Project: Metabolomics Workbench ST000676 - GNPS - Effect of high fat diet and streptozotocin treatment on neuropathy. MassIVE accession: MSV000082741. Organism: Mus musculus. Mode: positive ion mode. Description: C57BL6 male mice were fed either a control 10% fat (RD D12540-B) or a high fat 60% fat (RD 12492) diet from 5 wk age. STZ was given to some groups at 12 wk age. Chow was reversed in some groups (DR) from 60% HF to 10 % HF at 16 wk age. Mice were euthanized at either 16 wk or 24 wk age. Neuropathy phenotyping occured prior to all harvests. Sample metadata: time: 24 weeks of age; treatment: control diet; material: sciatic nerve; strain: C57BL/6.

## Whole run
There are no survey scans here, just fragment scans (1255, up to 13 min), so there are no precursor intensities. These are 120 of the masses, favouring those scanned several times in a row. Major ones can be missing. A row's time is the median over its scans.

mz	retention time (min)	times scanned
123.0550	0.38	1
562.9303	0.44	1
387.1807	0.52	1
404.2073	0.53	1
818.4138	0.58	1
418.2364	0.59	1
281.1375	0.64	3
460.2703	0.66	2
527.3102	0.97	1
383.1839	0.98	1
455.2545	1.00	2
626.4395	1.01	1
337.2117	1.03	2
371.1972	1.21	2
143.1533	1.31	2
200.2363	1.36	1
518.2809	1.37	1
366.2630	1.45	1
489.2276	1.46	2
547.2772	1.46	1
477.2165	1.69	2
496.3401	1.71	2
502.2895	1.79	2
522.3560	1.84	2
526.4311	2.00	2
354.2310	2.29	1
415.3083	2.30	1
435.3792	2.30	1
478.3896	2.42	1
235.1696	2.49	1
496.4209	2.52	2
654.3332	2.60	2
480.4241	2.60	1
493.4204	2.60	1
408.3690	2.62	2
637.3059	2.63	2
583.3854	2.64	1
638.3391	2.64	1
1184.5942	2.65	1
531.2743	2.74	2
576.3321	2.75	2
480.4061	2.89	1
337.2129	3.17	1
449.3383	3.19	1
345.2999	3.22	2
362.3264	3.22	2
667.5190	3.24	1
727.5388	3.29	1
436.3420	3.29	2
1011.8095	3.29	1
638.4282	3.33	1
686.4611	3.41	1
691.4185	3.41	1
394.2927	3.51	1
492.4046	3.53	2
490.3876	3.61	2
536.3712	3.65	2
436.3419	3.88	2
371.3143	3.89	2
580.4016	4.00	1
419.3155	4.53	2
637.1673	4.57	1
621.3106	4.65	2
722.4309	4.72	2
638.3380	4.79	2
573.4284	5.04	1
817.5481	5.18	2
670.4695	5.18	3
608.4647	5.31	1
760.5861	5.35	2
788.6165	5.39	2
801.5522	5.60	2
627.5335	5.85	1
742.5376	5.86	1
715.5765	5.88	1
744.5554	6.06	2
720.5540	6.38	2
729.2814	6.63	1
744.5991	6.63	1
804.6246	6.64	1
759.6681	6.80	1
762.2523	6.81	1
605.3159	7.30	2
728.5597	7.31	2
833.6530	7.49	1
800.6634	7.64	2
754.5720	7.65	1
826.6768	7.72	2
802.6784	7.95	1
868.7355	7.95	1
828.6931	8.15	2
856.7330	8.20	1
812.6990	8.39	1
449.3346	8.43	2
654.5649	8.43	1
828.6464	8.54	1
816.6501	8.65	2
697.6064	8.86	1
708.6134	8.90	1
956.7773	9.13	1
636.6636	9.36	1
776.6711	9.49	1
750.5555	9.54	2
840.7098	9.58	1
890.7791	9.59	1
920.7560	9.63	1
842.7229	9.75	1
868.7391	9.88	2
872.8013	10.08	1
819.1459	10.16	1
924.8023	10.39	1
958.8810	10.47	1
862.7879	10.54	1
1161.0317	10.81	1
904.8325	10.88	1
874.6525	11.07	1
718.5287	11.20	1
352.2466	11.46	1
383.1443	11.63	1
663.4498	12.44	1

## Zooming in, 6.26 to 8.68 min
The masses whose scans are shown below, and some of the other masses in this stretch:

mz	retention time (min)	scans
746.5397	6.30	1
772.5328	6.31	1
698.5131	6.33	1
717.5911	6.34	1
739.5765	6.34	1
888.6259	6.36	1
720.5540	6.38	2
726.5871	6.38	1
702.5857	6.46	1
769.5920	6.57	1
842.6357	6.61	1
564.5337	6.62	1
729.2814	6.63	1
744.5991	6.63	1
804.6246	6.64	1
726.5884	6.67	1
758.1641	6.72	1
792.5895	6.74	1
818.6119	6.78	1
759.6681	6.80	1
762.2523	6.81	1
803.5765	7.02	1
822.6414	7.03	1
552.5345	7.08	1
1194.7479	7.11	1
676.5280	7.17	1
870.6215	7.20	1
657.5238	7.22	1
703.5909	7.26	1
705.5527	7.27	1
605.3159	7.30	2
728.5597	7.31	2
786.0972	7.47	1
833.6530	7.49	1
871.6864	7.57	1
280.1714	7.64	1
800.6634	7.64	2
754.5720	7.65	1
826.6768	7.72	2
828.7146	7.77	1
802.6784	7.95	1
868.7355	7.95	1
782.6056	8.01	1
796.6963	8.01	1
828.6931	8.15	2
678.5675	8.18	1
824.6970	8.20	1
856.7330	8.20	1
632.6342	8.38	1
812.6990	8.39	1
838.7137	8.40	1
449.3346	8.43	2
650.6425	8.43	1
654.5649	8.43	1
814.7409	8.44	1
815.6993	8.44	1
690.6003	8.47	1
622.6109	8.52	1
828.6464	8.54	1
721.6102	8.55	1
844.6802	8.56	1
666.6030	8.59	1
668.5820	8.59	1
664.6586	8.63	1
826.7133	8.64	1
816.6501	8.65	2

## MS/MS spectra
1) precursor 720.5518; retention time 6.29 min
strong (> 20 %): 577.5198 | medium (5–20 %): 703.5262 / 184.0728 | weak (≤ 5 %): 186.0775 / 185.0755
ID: Tentatively 1-palmitoyl-2-oleoyl-glycero-3-phosphoethanol, CCCCCCCCC=CCCCCCCCC(=O)OC(COC(=O)CCCCCCCCCCCCCCC)COP(=O)(O)OCC or a related isomer (C39H75O8P, [M+NH4]+).
Peak formulas, by exact mass: 184.0728 C5H15NO4P+; 577.5198 C37H69O4+; 703.5262 C39H76O8P+ loss of NH3

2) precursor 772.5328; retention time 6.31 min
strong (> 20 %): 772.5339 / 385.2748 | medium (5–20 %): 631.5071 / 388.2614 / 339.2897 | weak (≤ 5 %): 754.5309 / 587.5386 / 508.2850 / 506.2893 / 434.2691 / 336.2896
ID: No confident formula. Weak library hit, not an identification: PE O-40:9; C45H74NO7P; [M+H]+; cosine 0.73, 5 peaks.

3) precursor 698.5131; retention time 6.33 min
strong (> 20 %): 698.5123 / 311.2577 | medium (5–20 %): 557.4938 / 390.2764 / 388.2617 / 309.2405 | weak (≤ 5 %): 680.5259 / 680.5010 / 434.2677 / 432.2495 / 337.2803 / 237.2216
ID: Tentatively the lipid PE O-34:4 (C39H72NO7P, [M+H]+).
Peak formulas, by exact mass: 309.2405 C19H33O3+; 311.2577 C19H35O3+; 388.2617 C20H39NO4P+; 390.2764 C20H41NO4P+; 434.2677 C21H41NO6P+; 557.4938 C37H65O3+ loss of C2H8NO4P; 680.5010 C39H71NO6P+ loss of H2O; 698.5123 C39H73NO7P+ (precursor)

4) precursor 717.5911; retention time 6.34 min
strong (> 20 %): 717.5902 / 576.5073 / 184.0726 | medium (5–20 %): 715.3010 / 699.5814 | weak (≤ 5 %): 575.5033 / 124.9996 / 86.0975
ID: Lipid: SM 35:1;O2 (C40H81N2O6P, [M+H]+).
Peak formulas, by exact mass: 124.9996 C2H6O4P+; 184.0726 C5H15NO4P+; 576.5073 C33H71NO4P+ loss of C7H11NO2; 699.5814 C40H80N2O5P+ loss of H2O; 717.5902 C40H82N2O6P+ (precursor)

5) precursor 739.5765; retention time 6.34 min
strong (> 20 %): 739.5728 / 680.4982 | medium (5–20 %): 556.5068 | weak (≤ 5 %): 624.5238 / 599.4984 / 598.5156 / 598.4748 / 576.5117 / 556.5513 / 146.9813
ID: Comes out with scan 4, and together they fit one molecule, C40H81N2O6P, as [M+H]+ there and [M+Na]+ here. The ion is then C40H81N2NaO6P+.
Peak formulas, by exact mass: 680.4982 C37H72NNaO6P+ loss of C3H9N; 739.5728 C40H81N2NaO6P+ (precursor)

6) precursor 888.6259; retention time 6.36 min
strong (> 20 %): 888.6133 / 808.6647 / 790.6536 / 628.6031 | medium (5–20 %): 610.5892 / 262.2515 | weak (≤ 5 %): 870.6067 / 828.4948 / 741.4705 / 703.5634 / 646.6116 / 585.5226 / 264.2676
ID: Tentatively the lipid SHexCer 42:3;O2 (C48H89NO11S, [M+H]+).
Peak formulas, by exact mass: 262.2515 C18H32N+; 264.2676 C18H34N+; 610.5892 C42H76NO+; 790.6536 C48H88NO7+ loss of H2O4S; 808.6647 C48H90NO8+ loss of SO3; 870.6067 C48H88NO10S+ loss of H2O; 888.6133 C48H90NO11S+ (precursor)

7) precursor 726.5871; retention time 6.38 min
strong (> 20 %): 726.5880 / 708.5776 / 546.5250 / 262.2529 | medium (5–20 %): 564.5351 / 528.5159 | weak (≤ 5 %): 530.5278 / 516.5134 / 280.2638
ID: Tentatively the lipid HexCer 36:2;O2 (C42H79NO8, [M+H]+).
Peak formulas, by exact mass: 262.2529 C18H32N+; 546.5250 C36H68NO2+ loss of C6H12O6; 564.5351 C36H70NO3+ loss of C6H10O5; 708.5776 C42H78NO7+ loss of H2O; 726.5880 C42H80NO8+ (precursor)

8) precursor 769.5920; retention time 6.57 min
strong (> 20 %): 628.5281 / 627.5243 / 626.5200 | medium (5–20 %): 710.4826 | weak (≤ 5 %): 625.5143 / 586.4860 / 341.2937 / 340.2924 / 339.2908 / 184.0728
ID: Likely the lipid PC O-36:4 (C44H82NO7P, [M+H]+). What was isolated is the M+1 isotope of that ion.

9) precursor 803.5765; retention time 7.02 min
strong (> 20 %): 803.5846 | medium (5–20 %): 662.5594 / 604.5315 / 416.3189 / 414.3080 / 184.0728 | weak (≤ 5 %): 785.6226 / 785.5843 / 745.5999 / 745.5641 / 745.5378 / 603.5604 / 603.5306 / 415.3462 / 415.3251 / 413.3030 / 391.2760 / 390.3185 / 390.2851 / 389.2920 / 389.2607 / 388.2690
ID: Tentative composition C47H81NO7P+. What was isolated is the M+1 isotope of that ion.

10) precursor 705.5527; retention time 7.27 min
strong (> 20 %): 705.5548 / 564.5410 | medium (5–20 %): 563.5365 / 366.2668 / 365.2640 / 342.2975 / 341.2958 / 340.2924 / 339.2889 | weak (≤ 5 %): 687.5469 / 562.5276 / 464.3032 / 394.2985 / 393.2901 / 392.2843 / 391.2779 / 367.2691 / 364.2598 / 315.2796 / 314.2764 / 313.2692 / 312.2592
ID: Tentative composition C38H78N2O7P+.

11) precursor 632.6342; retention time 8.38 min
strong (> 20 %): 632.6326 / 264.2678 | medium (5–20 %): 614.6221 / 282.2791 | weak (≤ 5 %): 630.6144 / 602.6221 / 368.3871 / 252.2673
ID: Ion formula C42H82NO2+; adduct and structure open. Likely class: Sphingolipids.
Peak formulas, by exact mass: 252.2673 C17H34N+; 264.2678 C18H34N+; 282.2791 C18H36NO+; 368.3871 C24H50NO+; 602.6221 C41H80NO+ loss of CH2O; 614.6221 C42H80NO+ loss of H2O; 632.6326 C42H82NO2+ (precursor)

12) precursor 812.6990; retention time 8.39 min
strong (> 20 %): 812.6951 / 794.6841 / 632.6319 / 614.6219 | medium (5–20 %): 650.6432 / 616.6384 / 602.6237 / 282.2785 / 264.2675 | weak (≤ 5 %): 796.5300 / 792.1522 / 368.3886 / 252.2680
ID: Ion formula C48H94NO8+; adduct and structure open. Likely class: Sphingolipids.
Peak formulas, by exact mass: 252.2680 C17H34N+; 264.2675 C18H34N+; 282.2785 C18H36NO+; 602.6237 C41H80NO+; 614.6219 C42H80NO+ loss of C6H14O7; 616.6384 C42H82NO+ loss of C6H12O7; 632.6319 C42H82NO2+ loss of C6H12O6; 650.6432 C42H84NO3+ loss of C6H10O5; 794.6841 C48H92NO7+ loss of H2O; 812.6951 C48H94NO8+ (precursor)

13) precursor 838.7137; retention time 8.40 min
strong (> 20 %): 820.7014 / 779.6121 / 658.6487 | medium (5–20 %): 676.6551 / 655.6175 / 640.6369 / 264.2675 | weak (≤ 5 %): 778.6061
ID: Ion C50H96NO8+, likely [M+H]+ of C50H95NO8; structure open. Likely class: Sphingolipids.
Peak formulas, by exact mass: 264.2675 C18H34N+; 640.6369 C44H82NO+ loss of C6H14O7; 655.6175 C41H83O5+ loss of C9H13NO3; 658.6487 C44H84NO2+ loss of C6H12O6; 676.6551 C44H86NO3+ loss of C6H10O5; 820.7014 C50H94NO7+ loss of H2O

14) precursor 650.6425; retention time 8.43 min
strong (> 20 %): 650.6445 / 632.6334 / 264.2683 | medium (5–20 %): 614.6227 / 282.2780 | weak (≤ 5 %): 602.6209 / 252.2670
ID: Level 3: Cer 18:1;O2/24:0 | C42H83NO3 | [M+H]+. Double-bond positions are not determined.
Peak formulas, by exact mass: 264.2683 C18H34N+; 282.2780 C18H36NO+; 614.6227 C42H80NO+ loss of 2 H2O; 632.6334 C42H82NO2+ loss of H2O; 650.6445 C42H84NO3+ (precursor)

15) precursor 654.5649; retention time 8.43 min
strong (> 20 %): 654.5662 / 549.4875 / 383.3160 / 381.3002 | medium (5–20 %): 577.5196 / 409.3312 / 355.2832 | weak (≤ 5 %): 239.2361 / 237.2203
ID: Ion C39H76NO6+, likely [M+NH4]+ of C39H72O6; structure open.
Peak formulas, by exact mass: 355.2832 C21H39O4+; 381.3002 C23H41O4+; 383.3160 C23H43O4+; 409.3312 C25H45O4+; 549.4875 C35H65O4+ loss of C4H11NO2; 577.5196 C37H69O4+ loss of C2H7NO2; 654.5662 C39H76NO6+ (precursor)

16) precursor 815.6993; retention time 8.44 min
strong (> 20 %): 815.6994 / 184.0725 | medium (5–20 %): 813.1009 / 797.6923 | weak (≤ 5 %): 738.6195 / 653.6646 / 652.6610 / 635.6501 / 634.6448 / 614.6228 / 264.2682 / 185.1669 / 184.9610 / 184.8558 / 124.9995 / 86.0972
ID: SM 42:1;O2, C47H95N2O6P, [M+H]+; sphingomyelin by its class-specific fragments.
Peak formulas, by exact mass: 124.9995 C2H6O4P+; 184.0725 C5H15NO4P+; 635.6501 C46H83+; 815.6994 C47H96N2O6P+ (precursor)

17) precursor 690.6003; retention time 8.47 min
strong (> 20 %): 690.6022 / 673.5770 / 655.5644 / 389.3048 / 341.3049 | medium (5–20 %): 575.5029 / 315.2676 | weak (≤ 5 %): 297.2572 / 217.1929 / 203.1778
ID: Lipid: DG 18:0_22:4 (C43H76O5, [M+NH4]+). Double-bond positions are not determined.
Peak formulas, by exact mass: 297.2572 C22H33+; 315.2676 C22H35O+; 341.3049 C21H41O3+; 389.3048 C25H41O3+; 575.5029 C37H67O4+ loss of C6H13NO; 655.5644 C43H75O4+ loss of H2O + NH3; 673.5770 C43H77O5+ loss of NH3; 690.6022 C43H80NO5+ (precursor)

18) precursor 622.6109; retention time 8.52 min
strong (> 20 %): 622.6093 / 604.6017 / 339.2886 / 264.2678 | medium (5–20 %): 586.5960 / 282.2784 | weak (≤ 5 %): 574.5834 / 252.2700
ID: Lipid: Cer 18:1;O2/22:0 (C40H79NO3, [M+H]+). Double-bond positions are not determined.
Peak formulas, by exact mass: 264.2678 C18H34N+; 282.2784 C18H36NO+; 339.2886 C21H39O3+; 604.6017 C40H78NO2+ loss of H2O; 622.6093 C40H80NO3+ (precursor)

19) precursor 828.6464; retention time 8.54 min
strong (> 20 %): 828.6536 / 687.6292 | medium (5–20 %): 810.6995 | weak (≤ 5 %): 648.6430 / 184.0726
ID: Fragments are those of a phosphatidylethanolamine. Mass fits PE 42:2, C47H90NO8P, as [M+H]+. Sum composition; the individual chains are not resolved.
Peak formulas, by exact mass: 687.6292 C45H83O4+ loss of C2H8NO4P; 828.6536 C47H91NO8P+ (precursor)

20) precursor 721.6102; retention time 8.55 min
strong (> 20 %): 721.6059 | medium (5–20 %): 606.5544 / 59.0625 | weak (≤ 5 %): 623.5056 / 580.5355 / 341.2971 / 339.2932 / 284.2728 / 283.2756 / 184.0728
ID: Ion formula C43H81N2O6+; adduct and structure open. This ion alone may not settle the call.

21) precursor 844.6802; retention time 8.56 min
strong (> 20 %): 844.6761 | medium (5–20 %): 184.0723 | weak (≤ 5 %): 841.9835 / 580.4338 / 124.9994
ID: Ion C48H95NO8P+, likely [M+H]+ of C48H94NO8P; structure open. Likely class: Glycerophospholipids.
Peak formulas, by exact mass: 124.9994 C2H6O4P+; 184.0723 C5H15NO4P+; 580.4338 C30H63NO7P+; 844.6761 C48H95NO8P+ (precursor)

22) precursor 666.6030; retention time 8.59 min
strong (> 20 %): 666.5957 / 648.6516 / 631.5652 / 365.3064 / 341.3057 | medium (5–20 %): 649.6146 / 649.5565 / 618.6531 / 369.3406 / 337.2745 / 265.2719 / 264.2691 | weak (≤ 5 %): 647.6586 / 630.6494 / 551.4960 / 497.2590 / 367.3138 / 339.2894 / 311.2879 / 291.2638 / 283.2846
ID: Formula only (level 4): ion C41H80NO5+; adduct uncertain.
Peak formulas, by exact mass: 264.2691 C18H34N+; 365.3064 C26H39N+•; 631.5652 C41H75O4+ loss of H2O + NH3; 666.5957 C41H80NO5+ (precursor)

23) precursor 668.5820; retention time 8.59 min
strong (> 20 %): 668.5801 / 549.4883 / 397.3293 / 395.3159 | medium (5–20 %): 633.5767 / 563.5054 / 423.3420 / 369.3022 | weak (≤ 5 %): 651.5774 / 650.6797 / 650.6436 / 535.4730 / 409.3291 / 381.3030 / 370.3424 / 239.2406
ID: Ion formula C40H78NO6+; adduct and structure open. Likely class: Glycerolipids.
Peak formulas, by exact mass: 395.3159 C24H43O4+; 397.3293 C24H45O4+; 563.5054 C39H65NO+•; 668.5801 C40H78NO6+ (precursor)

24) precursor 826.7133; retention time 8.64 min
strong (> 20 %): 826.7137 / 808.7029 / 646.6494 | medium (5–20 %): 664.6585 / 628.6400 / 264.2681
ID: Ion C49H96NO8+, likely [M+H]+ of C49H95NO8; structure open. Likely class: Sphingolipids.
Peak formulas, by exact mass: 264.2681 C18H34N+; 628.6400 C43H82NO+ loss of C6H14O7; 646.6494 C43H84NO2+ loss of C6H12O6; 664.6585 C43H86NO3+ loss of C6H10O5; 808.7029 C49H94NO7+ loss of H2O; 826.7137 C49H96NO8+ (precursor)

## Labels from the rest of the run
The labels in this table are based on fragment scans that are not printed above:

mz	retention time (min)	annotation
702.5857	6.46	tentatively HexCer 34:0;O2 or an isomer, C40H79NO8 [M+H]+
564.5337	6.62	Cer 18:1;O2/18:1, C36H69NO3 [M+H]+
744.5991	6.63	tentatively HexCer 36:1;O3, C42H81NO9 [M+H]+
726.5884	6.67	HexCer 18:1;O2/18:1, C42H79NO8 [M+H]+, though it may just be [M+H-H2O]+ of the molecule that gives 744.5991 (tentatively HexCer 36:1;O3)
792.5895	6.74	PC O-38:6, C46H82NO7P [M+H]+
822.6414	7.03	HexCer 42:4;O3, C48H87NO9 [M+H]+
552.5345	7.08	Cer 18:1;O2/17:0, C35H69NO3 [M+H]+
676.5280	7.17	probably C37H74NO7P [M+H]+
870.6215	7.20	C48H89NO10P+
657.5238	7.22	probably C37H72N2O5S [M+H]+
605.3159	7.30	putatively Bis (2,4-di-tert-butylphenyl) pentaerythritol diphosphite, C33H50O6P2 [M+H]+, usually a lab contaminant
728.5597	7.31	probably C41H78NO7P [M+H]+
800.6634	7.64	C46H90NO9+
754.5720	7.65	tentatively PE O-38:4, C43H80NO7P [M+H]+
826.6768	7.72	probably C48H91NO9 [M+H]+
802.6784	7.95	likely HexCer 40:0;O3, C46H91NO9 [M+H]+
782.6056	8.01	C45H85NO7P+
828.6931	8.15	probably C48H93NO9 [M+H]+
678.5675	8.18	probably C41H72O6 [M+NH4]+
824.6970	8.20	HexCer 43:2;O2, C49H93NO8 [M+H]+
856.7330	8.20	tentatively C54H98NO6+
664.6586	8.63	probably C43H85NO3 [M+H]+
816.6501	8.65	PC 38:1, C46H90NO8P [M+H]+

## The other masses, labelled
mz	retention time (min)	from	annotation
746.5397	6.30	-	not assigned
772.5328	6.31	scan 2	not assigned
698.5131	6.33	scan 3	tentatively PE O-34:4, C39H72NO7P [M+H]+
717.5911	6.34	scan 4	SM 35:1;O2, C40H81N2O6P [M+H]+
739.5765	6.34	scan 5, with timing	probably [M+Na]+ of the molecule that gives 717.5911 (SM 35:1;O2)
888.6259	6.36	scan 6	tentatively SHexCer 42:3;O2, C48H89NO11S [M+H]+
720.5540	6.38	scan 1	tentatively 1-palmitoyl-2-oleoyl-glycero-3-phosphoethanol or an isomer, C39H75O8P [M+NH4]+
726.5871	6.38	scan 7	tentatively HexCer 36:2;O2, C42H79NO8 [M+H]+
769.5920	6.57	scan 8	perhaps an isotope peak of C44H83NO7P+
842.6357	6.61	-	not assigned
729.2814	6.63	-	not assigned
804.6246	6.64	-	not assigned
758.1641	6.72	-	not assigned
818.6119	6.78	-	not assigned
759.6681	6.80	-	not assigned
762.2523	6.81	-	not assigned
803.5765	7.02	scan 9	perhaps an isotope peak of C47H81NO7P+
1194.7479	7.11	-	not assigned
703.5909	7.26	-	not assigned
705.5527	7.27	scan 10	tentatively C38H78N2O7P+
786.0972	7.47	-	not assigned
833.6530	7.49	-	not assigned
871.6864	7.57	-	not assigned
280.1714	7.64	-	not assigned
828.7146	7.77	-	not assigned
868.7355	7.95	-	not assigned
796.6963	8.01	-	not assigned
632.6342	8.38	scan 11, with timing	probably [M+H-H2O]+ of the molecule that gives 650.6425 (Cer 18:1;O2/24:0)
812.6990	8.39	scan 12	C48H94NO8+
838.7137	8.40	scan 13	probably C50H95NO8 [M+H]+
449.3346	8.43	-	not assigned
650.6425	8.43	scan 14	Cer 18:1;O2/24:0, C42H83NO3 [M+H]+
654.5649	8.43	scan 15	probably C39H72O6 [M+NH4]+
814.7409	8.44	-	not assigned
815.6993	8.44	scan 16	SM 42:1;O2, C47H95N2O6P [M+H]+
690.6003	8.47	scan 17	DG 18:0_22:4, C43H76O5 [M+NH4]+
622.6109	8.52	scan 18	Cer 18:1;O2/22:0, C40H79NO3 [M+H]+
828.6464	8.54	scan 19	PE 42:2, C47H90NO8P [M+H]+
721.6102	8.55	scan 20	probably C43H81N2O6+
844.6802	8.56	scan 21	probably C48H94NO8P [M+H]+
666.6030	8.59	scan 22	C41H80NO5+
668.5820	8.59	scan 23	C40H78NO6+
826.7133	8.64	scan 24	probably C49H95NO8 [M+H]+

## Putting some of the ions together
- At 6.34 min, 2 masses probably come from one molecule, SM 35:1;O2 (C40H81N2O6P): 717.5911 [M+H]+ and 739.5765 [M+Na]+.
- At 8.43 min, 2 masses probably come from one molecule, Cer 18:1;O2/24:0 (C42H83NO3): 650.6425 [M+H]+ and 632.6342 [M+H-H2O]+.